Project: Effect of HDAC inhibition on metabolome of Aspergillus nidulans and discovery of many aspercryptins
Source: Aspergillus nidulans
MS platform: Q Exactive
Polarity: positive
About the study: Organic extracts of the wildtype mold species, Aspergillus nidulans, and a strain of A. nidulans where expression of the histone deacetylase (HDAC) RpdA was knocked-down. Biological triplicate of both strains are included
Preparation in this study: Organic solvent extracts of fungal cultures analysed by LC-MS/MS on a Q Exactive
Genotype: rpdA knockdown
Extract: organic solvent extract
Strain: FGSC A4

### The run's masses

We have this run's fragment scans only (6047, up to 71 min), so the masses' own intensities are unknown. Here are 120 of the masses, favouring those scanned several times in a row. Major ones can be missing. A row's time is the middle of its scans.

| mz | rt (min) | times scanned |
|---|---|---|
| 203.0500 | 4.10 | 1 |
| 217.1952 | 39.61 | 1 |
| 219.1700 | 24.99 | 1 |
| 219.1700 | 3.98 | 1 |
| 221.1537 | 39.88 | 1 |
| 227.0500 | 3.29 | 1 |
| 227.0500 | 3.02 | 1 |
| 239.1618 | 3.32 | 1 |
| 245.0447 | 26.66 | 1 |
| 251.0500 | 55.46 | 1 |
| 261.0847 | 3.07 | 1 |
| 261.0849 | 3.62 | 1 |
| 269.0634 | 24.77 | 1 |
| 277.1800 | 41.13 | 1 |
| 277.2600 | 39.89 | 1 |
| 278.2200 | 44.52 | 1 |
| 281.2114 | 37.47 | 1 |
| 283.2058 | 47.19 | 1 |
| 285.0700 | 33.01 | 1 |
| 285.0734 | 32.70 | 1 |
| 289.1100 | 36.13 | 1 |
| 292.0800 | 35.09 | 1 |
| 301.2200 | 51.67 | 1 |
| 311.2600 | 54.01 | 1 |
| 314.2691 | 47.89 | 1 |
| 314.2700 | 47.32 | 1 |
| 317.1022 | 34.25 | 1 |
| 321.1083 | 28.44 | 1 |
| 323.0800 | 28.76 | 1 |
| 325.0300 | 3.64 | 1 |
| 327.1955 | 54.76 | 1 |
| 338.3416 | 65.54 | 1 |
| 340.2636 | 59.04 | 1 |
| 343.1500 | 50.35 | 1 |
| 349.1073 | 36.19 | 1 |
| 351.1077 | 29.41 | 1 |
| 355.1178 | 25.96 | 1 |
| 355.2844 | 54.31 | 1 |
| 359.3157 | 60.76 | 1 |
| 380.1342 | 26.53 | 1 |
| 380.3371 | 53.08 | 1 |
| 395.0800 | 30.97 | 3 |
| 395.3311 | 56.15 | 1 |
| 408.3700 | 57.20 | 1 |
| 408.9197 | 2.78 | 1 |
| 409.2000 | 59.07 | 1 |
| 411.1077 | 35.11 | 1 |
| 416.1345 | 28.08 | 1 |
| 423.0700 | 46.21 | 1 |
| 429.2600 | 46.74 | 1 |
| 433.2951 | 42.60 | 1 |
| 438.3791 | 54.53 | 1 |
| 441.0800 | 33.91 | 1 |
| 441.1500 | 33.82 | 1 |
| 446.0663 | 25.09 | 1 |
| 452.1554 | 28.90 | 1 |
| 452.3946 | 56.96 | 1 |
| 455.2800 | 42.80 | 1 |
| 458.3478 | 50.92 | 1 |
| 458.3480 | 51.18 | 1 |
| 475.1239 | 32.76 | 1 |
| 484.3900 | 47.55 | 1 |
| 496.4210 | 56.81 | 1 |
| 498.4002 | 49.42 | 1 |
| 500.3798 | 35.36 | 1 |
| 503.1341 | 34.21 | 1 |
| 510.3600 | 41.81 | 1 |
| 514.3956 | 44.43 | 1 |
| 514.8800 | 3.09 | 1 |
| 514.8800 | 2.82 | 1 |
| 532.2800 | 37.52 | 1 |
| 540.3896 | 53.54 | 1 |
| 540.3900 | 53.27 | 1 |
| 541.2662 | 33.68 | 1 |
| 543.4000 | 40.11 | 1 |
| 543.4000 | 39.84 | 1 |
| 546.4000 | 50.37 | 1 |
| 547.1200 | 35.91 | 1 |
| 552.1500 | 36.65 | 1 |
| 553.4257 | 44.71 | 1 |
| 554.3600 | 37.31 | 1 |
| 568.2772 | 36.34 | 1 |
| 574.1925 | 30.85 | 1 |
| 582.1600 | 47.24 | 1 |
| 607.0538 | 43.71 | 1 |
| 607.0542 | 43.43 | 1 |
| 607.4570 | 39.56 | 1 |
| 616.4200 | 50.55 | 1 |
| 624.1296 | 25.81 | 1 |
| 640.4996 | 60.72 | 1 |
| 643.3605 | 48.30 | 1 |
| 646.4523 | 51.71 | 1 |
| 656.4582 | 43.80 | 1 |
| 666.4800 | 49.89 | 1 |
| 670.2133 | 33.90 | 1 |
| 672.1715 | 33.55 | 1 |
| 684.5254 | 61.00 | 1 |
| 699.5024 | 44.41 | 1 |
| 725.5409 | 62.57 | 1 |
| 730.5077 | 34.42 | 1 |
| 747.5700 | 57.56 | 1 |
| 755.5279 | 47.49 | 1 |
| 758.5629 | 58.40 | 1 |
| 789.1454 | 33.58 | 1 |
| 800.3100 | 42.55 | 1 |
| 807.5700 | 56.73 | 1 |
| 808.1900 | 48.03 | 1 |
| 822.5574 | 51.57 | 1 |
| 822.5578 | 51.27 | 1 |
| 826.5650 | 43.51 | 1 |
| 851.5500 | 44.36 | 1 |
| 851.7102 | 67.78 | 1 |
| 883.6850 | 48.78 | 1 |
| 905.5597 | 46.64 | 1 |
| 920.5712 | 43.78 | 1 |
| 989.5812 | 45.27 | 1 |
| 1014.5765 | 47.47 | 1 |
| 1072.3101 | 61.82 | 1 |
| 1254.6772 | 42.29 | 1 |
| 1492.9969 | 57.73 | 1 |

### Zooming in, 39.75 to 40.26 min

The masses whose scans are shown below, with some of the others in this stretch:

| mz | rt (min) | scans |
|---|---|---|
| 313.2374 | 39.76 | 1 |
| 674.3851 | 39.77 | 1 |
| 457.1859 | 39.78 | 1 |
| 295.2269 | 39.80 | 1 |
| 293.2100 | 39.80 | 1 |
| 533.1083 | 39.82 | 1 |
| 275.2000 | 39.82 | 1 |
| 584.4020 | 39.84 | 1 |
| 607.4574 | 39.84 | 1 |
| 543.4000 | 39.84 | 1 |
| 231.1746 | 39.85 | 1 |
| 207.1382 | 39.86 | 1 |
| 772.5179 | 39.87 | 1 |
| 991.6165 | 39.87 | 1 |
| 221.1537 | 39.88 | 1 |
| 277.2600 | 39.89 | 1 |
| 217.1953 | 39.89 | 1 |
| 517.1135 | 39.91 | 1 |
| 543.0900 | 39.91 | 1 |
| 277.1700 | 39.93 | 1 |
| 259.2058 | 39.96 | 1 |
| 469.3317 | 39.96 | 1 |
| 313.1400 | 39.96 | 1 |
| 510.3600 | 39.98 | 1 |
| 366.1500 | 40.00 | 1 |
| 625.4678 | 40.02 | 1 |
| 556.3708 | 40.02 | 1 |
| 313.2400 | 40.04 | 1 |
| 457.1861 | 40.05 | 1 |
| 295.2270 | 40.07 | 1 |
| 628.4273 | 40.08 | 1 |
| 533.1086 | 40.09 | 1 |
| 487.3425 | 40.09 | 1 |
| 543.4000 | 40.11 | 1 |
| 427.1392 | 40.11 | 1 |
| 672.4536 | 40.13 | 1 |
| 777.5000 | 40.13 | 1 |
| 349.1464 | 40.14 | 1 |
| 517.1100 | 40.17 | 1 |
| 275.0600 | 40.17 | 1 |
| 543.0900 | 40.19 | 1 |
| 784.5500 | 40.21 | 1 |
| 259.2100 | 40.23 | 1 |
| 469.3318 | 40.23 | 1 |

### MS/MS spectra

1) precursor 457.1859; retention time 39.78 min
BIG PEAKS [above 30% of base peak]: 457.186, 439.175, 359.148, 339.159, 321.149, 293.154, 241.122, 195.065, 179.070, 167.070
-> Ion formula C25H29O8+; adduct and structure open.
Peak assignments:
- 167.070 C9H11O3+
- 179.070 C10H11O3+
- 195.065 C10H11O4+
- 241.122 C16H17O2+
- 293.154 C20H21O2+
- 321.149 C21H21O3+
- 339.159 C21H23O4+
- 439.175 C25H27O7+ (loss of H2O)
- 457.186 precursor

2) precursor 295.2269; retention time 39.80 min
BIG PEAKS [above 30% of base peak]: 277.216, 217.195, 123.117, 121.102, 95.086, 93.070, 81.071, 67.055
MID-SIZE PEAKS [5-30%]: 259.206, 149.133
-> Ion formula C18H31O3+; adduct and structure open.
Peak assignments:
- 67.055 C5H7+
- 81.071 C6H9+
- 93.070 C7H9+
- 95.086 C7H11+
- 121.102 C9H13+
- 123.117 C9H15+
- 149.133 C11H17+
- 217.195 C16H25+ (loss of C2H6O3)
- 259.206 C18H27O+ (loss of 2 H2O)
- 277.216 C18H29O2+ (loss of H2O)

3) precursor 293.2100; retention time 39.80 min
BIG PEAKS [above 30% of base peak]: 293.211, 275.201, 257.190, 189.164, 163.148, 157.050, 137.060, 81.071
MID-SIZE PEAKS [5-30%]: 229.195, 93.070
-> Best ion formula, uncertain: C18H29O3+.
Peak assignments:
- 81.071 C6H9+
- 93.070 C7H9+
- 137.060 C8H9O2+
- 163.148 C12H19+
- 189.164 C14H21+
- 229.195 C17H25+ (loss of CH2O2 + H2O)
- 257.190 C18H25O+ (loss of 2 H2O)
- 275.201 C18H27O2+ (loss of H2O)
- 293.211 precursor

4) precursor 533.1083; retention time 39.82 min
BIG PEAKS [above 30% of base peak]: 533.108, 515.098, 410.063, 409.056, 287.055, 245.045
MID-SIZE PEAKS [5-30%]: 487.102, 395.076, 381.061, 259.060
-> Ion C28H21O11+, likely [M+H]+ of C28H20O11; structure open.
Peak assignments:
- 245.045 C13H9O5+
- 259.060 C14H11O5+
- 287.055 C15H11O6+
- 381.061 C20H13O8+
- 395.076 C21H15O8+
- 409.056 C21H13O9+
- 515.098 C28H19O10+ (loss of H2O)
- 533.108 precursor
Structure candidates for C28H20O11 [M+H]+, most likely first:
- CC1CC(=O)c2c(cc3c(-c4c(O)cc(O)c5c(O)c6c(=O)cc(CO)oc6cc45)c(O)cc(O)c3c2O)O1, p=0.17
- not listed, p=0.83

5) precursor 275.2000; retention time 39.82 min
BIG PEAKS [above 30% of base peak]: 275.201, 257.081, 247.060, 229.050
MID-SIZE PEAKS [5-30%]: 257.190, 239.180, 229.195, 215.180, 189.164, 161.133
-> Best ion formula, uncertain: C18H27O2+. This ion alone may not settle the call.

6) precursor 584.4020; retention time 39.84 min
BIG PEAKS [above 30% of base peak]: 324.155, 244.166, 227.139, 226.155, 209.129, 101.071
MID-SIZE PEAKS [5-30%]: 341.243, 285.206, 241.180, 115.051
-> Tentatively CCCCCCCCCCCC(O)CC(=O)NC(CC(N)=O)C(=O)NC(CCC(N)=O)C(=O)NC(C=O)CC(C)C or a related isomer (C29H53N5O7, [M+H]+). Class: Carboxylic acids and derivatives.
Peak assignments:
- 101.071 C4H9N2O+
- 115.051 C4H7N2O2+
- 209.129 C11H17N2O2+
- 226.155 C11H20N3O2+
- 227.139 C11H19N2O3+
- 241.180 C14H25O3+
- 244.166 C11H22N3O3+
- 324.155 C15H22N3O5+
Structure candidates for C29H53N5O7 [M+H]+, most likely first:
- CCCCCCCCCCCC(O)CC(=O)NC(CC(N)=O)C(=O)NC(CCC(N)=O)C(=O)NC(C=O)CC(C)C, p=0.32
- not listed, p=0.68

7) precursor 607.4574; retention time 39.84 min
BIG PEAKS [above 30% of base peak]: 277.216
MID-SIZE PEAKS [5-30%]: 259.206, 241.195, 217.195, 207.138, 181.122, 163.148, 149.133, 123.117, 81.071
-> Best ion formula, uncertain: C36H63O7+. This ion alone may not settle the call.
Peak assignments:
- 81.071 C6H9+
- 123.117 C9H15+
- 149.133 C11H17+
- 163.148 C12H19+
- 181.122 C11H17O2+
- 207.138 C13H19O2+
- 217.195 C16H25+
- 241.195 C18H25+
- 259.206 C18H27O+
- 277.216 C18H29O2+

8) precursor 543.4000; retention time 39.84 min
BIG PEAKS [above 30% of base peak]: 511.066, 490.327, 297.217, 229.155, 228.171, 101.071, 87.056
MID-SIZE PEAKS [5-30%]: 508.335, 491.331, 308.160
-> Low-mass fragments fit 101.071 C4H9N2O+, 87.056 C3H7N2O+. No formula scored well. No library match.

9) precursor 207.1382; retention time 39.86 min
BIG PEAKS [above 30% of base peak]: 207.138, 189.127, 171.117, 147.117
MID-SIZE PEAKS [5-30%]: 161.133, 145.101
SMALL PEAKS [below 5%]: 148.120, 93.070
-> Ion formula C13H19O2+; adduct and structure open.
Peak assignments:
- 93.070 C7H9+
- 145.101 C11H13+ (loss of C2H6O2)
- 147.117 C11H15+ (loss of C2H4O2)
- 161.133 C12H17+ (loss of CH2O2)
- 171.117 C13H15+ (loss of 2 H2O)
- 189.127 C13H17O+ (loss of H2O)
- 207.138 precursor

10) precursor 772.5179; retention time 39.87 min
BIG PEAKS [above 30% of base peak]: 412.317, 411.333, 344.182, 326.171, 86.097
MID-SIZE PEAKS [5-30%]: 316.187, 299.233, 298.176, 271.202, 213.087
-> Low-mass fragments fit 86.097 C5H12N+. No formula scored well. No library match.

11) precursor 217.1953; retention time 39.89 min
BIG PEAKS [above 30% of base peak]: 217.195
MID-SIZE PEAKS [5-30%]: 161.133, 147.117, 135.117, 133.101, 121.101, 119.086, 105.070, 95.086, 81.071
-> Ion formula C16H25+; adduct and structure open.
Peak assignments:
- 81.071 C6H9+
- 95.086 C7H11+
- 105.070 C8H9+
- 119.086 C9H11+ (loss of C7H14)
- 121.101 C9H13+ (loss of C7H12)
- 133.101 C10H13+ (loss of C6H12)
- 135.117 C10H15+ (loss of C6H10)
- 147.117 C11H15+ (loss of C5H10)
- 161.133 C12H17+ (loss of C4H8)
- 217.195 precursor

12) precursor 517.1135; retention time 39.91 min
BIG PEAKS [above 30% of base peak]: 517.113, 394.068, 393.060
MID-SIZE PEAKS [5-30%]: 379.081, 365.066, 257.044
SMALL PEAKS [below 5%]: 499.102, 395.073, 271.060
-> Ion C28H21O10+, likely [M+H]+ of C28H20O10; structure open.
Peak assignments:
- 257.044 C14H9O5+
- 271.060 C15H11O5+
- 365.066 C20H13O7+
- 393.060 C21H13O8+
- 517.113 precursor

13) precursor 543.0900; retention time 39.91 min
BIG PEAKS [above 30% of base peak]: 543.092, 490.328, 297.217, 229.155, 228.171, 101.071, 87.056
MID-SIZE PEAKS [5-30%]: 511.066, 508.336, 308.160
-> Mass differences fit CH4O to 511.066. Low-mass fragments fit 101.071 C4H9N2O+, 87.056 C3H7N2O+. No formula scored well. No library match.

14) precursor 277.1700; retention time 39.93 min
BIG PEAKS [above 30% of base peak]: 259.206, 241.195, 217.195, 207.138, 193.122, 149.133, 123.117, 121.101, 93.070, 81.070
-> Mass differences fit HCl to 241.195. Low-mass fragments fit 149.133 C11H17+, 123.117 C9H15+, 93.070 C7H9+, 81.070 C6H9+. No formula scored well. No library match.

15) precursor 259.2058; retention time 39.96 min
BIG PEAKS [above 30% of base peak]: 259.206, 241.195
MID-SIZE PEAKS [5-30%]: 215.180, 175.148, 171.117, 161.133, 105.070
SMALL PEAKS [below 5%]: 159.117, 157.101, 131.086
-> Ion formula C18H27O+; adduct and structure open. Class: Fatty Acyls.
Peak assignments:
- 105.070 C8H9+
- 131.086 C10H11+
- 157.101 C12H13+
- 159.117 C12H15+
- 161.133 C12H17+ (loss of C6H10O)
- 171.117 C13H15+ (loss of C5H12O)
- 175.148 C13H19+ (loss of C5H8O)
- 215.180 C16H23+ (loss of C2H4O)
- 241.195 C18H25+ (loss of H2O)
- 259.206 precursor

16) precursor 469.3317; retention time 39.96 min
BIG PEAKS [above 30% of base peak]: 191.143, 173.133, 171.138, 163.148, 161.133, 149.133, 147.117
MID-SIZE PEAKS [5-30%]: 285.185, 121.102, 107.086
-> Ion formula C30H45O4+; adduct and structure open.
Peak assignments:
- 107.086 C8H11+
- 121.102 C9H13+
- 147.117 C11H15+
- 149.133 C11H17+
- 161.133 C12H17+
- 163.148 C12H19+
- 171.138 C10H19O2+
- 173.133 C13H17+
- 191.143 C13H19O+
- 285.185 C19H25O2+

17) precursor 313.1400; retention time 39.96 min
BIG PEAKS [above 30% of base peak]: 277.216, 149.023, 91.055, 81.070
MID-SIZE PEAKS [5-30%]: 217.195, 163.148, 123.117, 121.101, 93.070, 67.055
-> Best ion formula, uncertain: C14H21N2O6+. This spectrum alone may not be enough to confirm it.
Peak assignments:
- 67.055 C5H7+
- 81.070 C6H9+
- 91.055 C7H7+
- 93.070 C7H9+
- 121.101 C9H13+
- 123.117 C9H15+
- 149.023 C8H5O3+
- 163.148 C12H19+

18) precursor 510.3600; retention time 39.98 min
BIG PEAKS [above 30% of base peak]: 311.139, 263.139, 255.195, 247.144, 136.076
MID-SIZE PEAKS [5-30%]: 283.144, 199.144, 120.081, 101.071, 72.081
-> Low-mass fragments fit 136.076 C8H10NO+, 120.081 C8H10N+, 101.071 C4H9N2O+, 72.081 C4H10N+. No formula scored well. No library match.

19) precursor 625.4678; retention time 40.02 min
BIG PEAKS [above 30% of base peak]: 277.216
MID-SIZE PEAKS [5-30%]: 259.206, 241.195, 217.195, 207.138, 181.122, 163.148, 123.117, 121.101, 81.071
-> Ion formula C36H65O8+; adduct and structure open.
Peak assignments:
- 81.071 C6H9+
- 121.101 C9H13+
- 123.117 C9H15+
- 163.148 C12H19+
- 181.122 C11H17O2+
- 207.138 C13H19O2+
- 217.195 C16H25+
- 241.195 C18H25+
- 259.206 C18H27O+
- 277.216 C18H29O2+

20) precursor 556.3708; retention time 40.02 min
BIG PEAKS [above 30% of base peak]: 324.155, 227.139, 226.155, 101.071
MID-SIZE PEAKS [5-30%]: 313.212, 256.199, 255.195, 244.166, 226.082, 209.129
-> Ion C27H50N5O7+, likely [M+H]+ of C27H49N5O7; structure open. Class: Carboxylic acids and derivatives.
Peak assignments:
- 101.071 C4H9N2O+
- 209.129 C11H17N2O2+
- 226.082 C9H12N3O4+
- 226.155 C11H20N3O2+
- 227.139 C11H19N2O3+
- 244.166 C11H22N3O3+
- 255.195 C15H27O3+
- 324.155 C15H22N3O5+
Structure candidates for C27H49N5O7 [M+H]+, most likely first:
- CCCCCCCCCC(O)CC(=O)NC(CC(N)=O)C(=O)NC(CCC(N)=O)C(=O)NC(C=O)CC(C)C, p=0.46
- CC(C)CC(C=O)NC(=O)C(CCC(N)=O)NC(=O)C(CC(N)=O)NC(=O)CCCCCCCCCCCO, p=0.07
- CCCCCCCCCCC(O)C(=O)NC(CC(N)=O)C(=O)NC(CCC(N)=O)C(=O)NC(C=O)CC(C)C, p=0.05
- not listed, p=0.42

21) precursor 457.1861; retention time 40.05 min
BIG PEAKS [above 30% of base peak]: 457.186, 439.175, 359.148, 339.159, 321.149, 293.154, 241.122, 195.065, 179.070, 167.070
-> Ion formula C25H29O8+; adduct and structure open.
Peak assignments:
- 167.070 C9H11O3+
- 179.070 C10H11O3+
- 195.065 C10H11O4+
- 241.122 C16H17O2+
- 293.154 C20H21O2+
- 321.149 C21H21O3+
- 339.159 C21H23O4+
- 439.175 C25H27O7+ (loss of H2O)
- 457.186 precursor

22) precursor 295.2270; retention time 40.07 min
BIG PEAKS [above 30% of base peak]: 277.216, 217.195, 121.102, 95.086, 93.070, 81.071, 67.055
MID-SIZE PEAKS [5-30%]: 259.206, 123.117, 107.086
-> Ion formula C18H31O3+; adduct and structure open.
Peak assignments:
- 67.055 C5H7+
- 81.071 C6H9+
- 93.070 C7H9+
- 95.086 C7H11+
- 107.086 C8H11+
- 121.102 C9H13+
- 123.117 C9H15+
- 217.195 C16H25+ (loss of C2H6O3)
- 259.206 C18H27O+ (loss of 2 H2O)
- 277.216 C18H29O2+ (loss of H2O)

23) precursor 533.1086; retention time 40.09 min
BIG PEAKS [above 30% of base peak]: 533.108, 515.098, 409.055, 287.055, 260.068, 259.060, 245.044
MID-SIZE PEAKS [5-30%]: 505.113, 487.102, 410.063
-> Ion C28H21O11+, likely [M+H]+ of C28H20O11; structure open.
Peak assignments:
- 245.044 C13H9O5+
- 259.060 C14H11O5+
- 260.068 C14H12O5+•
- 287.055 C15H11O6+
- 409.055 C21H13O9+
- 487.102 C27H19O9+ (loss of CH2O2)
- 505.113 C27H21O10+ (loss of CO)
- 515.098 C28H19O10+ (loss of H2O)
- 533.108 precursor
Structure candidates for C28H20O11 [M+H]+, most likely first:
- CC1CC(=O)c2c(cc3c(-c4c(O)cc(O)c5c(O)c6c(=O)cc(CO)oc6cc45)c(O)cc(O)c3c2O)O1, p=0.16
- not listed, p=0.84

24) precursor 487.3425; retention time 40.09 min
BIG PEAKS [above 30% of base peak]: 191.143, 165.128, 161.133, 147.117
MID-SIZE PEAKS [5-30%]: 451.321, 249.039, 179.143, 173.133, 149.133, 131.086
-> Ion formula C30H47O5+; adduct and structure open.
Peak assignments:
- 131.086 C10H11+
- 147.117 C11H15+
- 149.133 C11H17+
- 161.133 C12H17+
- 165.128 C11H17O+
- 173.133 C13H17+
- 179.143 C12H19O+
- 191.143 C13H19O+
- 451.321 C30H43O3+ (loss of 2 H2O)

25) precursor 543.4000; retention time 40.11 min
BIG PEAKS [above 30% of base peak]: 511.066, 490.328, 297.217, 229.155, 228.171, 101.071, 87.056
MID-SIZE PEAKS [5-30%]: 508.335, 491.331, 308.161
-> Low-mass fragments fit 101.071 C4H9N2O+, 87.056 C3H7N2O+. No formula scored well. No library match.

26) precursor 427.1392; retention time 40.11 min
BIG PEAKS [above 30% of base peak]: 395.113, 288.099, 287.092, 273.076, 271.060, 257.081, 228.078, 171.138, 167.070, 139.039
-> Ion formula C23H23O8+; adduct and structure open.
Peak assignments:
- 139.039 C7H7O3+
- 167.070 C9H11O3+
- 228.078 C14H12O3+•
- 257.081 C15H13O4+
- 271.060 C15H11O5+
- 273.076 C15H13O5+
- 287.092 C16H15O5+
- 288.099 C16H16O5+•
- 395.113 C22H19O7+ (loss of CH4O)

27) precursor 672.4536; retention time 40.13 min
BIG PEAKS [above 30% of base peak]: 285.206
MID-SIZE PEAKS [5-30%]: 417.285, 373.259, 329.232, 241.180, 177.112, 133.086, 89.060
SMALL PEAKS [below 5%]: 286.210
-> Ion C32H66NO13+, likely [M+NH4]+ of C32H62O13; structure open.
Peak assignments:
- 89.060 C4H9O2+
- 133.086 C6H13O3+
- 177.112 C8H17O4+
- 241.180 C14H25O3+
- 285.206 C16H29O4+
- 329.232 C18H33O5+

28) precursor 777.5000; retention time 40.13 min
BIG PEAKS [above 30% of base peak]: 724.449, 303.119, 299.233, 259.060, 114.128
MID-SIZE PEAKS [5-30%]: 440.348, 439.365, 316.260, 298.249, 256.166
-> Low-mass fragments fit 114.128 C7H16N+. No formula scored well. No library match.

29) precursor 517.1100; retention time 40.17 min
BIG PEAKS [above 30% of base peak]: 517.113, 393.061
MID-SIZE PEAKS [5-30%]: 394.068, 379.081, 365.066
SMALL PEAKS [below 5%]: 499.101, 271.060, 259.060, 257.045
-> Candidate ion formulas, none certain: C21H26O13P+ 0.59; C26H22NaO10+ 0.24; C15H27N4O12P2+ 0.12. The first would be C21H25O13P as [M+H]+. Under C21H26O13P+: assigned ions: 499.101 C21H24O12P+, 393.061 C14H18O11P+, 379.081 C14H20O10P+, 271.060 C15H11O5+, 259.060 C14H11O5+, 257.045 C14H9O5+. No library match.

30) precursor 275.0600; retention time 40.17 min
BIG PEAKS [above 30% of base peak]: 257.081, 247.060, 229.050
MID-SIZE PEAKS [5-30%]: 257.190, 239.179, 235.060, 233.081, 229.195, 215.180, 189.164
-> No formula scored well. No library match.

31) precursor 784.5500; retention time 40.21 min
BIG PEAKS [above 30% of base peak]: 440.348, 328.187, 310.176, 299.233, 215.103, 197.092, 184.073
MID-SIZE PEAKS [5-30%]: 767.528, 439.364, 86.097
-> Mass differences fit NH3 to 767.528. Low-mass fragments fit 86.097 C5H12N+. No formula scored well. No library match.

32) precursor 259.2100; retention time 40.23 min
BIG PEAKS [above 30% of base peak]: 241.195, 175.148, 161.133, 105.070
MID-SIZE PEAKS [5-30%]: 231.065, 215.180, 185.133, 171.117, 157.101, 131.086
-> No formula scored well. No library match.

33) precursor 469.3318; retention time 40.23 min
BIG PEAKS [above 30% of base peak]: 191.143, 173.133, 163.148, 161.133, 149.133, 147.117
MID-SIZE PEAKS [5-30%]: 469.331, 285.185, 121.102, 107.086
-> Ion formula C30H45O4+; adduct and structure open.
Peak assignments:
- 107.086 C8H11+
- 121.102 C9H13+
- 147.117 C11H15+
- 149.133 C11H17+
- 161.133 C12H17+
- 163.148 C12H19+
- 173.133 C13H17+
- 191.143 C13H19O+
- 285.185 C19H25O2+
- 469.331 precursor

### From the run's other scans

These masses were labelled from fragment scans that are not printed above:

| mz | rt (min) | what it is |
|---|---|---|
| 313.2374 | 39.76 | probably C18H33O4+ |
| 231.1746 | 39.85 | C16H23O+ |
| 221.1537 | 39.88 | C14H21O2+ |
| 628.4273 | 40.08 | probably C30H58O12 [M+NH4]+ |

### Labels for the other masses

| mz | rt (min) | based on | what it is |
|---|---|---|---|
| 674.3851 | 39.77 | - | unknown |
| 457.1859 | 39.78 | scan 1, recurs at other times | C25H29O8+ (perhaps background, or a peak's tail) |
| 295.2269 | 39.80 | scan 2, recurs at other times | C18H31O3+ (perhaps background, or a peak's tail) |
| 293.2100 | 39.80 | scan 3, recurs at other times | tentatively C18H29O3+ (perhaps background, or a peak's tail) |
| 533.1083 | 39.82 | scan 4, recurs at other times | probably C28H20O11 [M+H]+ (perhaps background, or a peak's tail) |
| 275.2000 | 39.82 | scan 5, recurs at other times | tentatively C18H27O2+ (perhaps background, or a peak's tail) |
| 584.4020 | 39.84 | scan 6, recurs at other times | tentatively CCCCCCCCCCCC(O)CC(=O)NC(CC(N)=O)C(=O)NC(CCC(N)=O)C(=O)NC(C=O)CC(C)C or an isomer, C29H53N5O7 [M+H]+ (perhaps background, or a peak's tail) |
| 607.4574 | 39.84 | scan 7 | tentatively C36H63O7+ |
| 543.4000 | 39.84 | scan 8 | unknown |
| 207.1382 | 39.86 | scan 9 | C13H19O2+ |
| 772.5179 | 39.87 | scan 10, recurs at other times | unknown (perhaps background, or a peak's tail) |
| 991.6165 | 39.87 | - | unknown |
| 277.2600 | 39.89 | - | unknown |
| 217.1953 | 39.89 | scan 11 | C16H25+ |
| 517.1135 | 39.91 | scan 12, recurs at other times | probably C28H20O10 [M+H]+ (perhaps background, or a peak's tail) |
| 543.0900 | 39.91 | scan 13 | unknown |
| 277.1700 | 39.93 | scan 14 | unknown |
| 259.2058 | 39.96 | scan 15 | C18H27O+ |
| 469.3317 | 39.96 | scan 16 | C30H45O4+ |
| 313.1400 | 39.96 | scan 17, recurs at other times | tentatively C14H21N2O6+ (perhaps background, or a peak's tail) |
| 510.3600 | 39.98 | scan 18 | unknown |
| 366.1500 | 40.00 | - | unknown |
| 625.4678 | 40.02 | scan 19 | C36H65O8+ |
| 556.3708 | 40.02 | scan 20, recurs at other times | probably C27H49N5O7 [M+H]+ (perhaps background, or a peak's tail) |
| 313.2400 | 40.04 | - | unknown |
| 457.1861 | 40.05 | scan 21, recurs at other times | C25H29O8+ (perhaps background, or a peak's tail) |
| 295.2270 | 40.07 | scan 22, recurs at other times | C18H31O3+ (perhaps background, or a peak's tail) |
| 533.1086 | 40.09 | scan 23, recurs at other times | probably C28H20O11 [M+H]+ (perhaps background, or a peak's tail) |
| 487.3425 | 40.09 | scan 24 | C30H47O5+ |
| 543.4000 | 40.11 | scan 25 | unknown |
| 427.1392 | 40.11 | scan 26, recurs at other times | C23H23O8+ (perhaps background, or a peak's tail) |
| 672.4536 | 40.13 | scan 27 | probably C32H62O13 [M+NH4]+ |
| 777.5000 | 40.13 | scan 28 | unknown |
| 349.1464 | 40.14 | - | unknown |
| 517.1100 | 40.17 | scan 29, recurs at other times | unknown (perhaps background, or a peak's tail) |
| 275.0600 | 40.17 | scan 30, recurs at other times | unknown (perhaps background, or a peak's tail) |
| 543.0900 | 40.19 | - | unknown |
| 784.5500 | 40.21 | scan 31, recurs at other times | unknown (perhaps background, or a peak's tail) |
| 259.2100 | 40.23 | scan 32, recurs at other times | unknown (perhaps background, or a peak's tail) |
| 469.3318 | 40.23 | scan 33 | C30H45O4+ |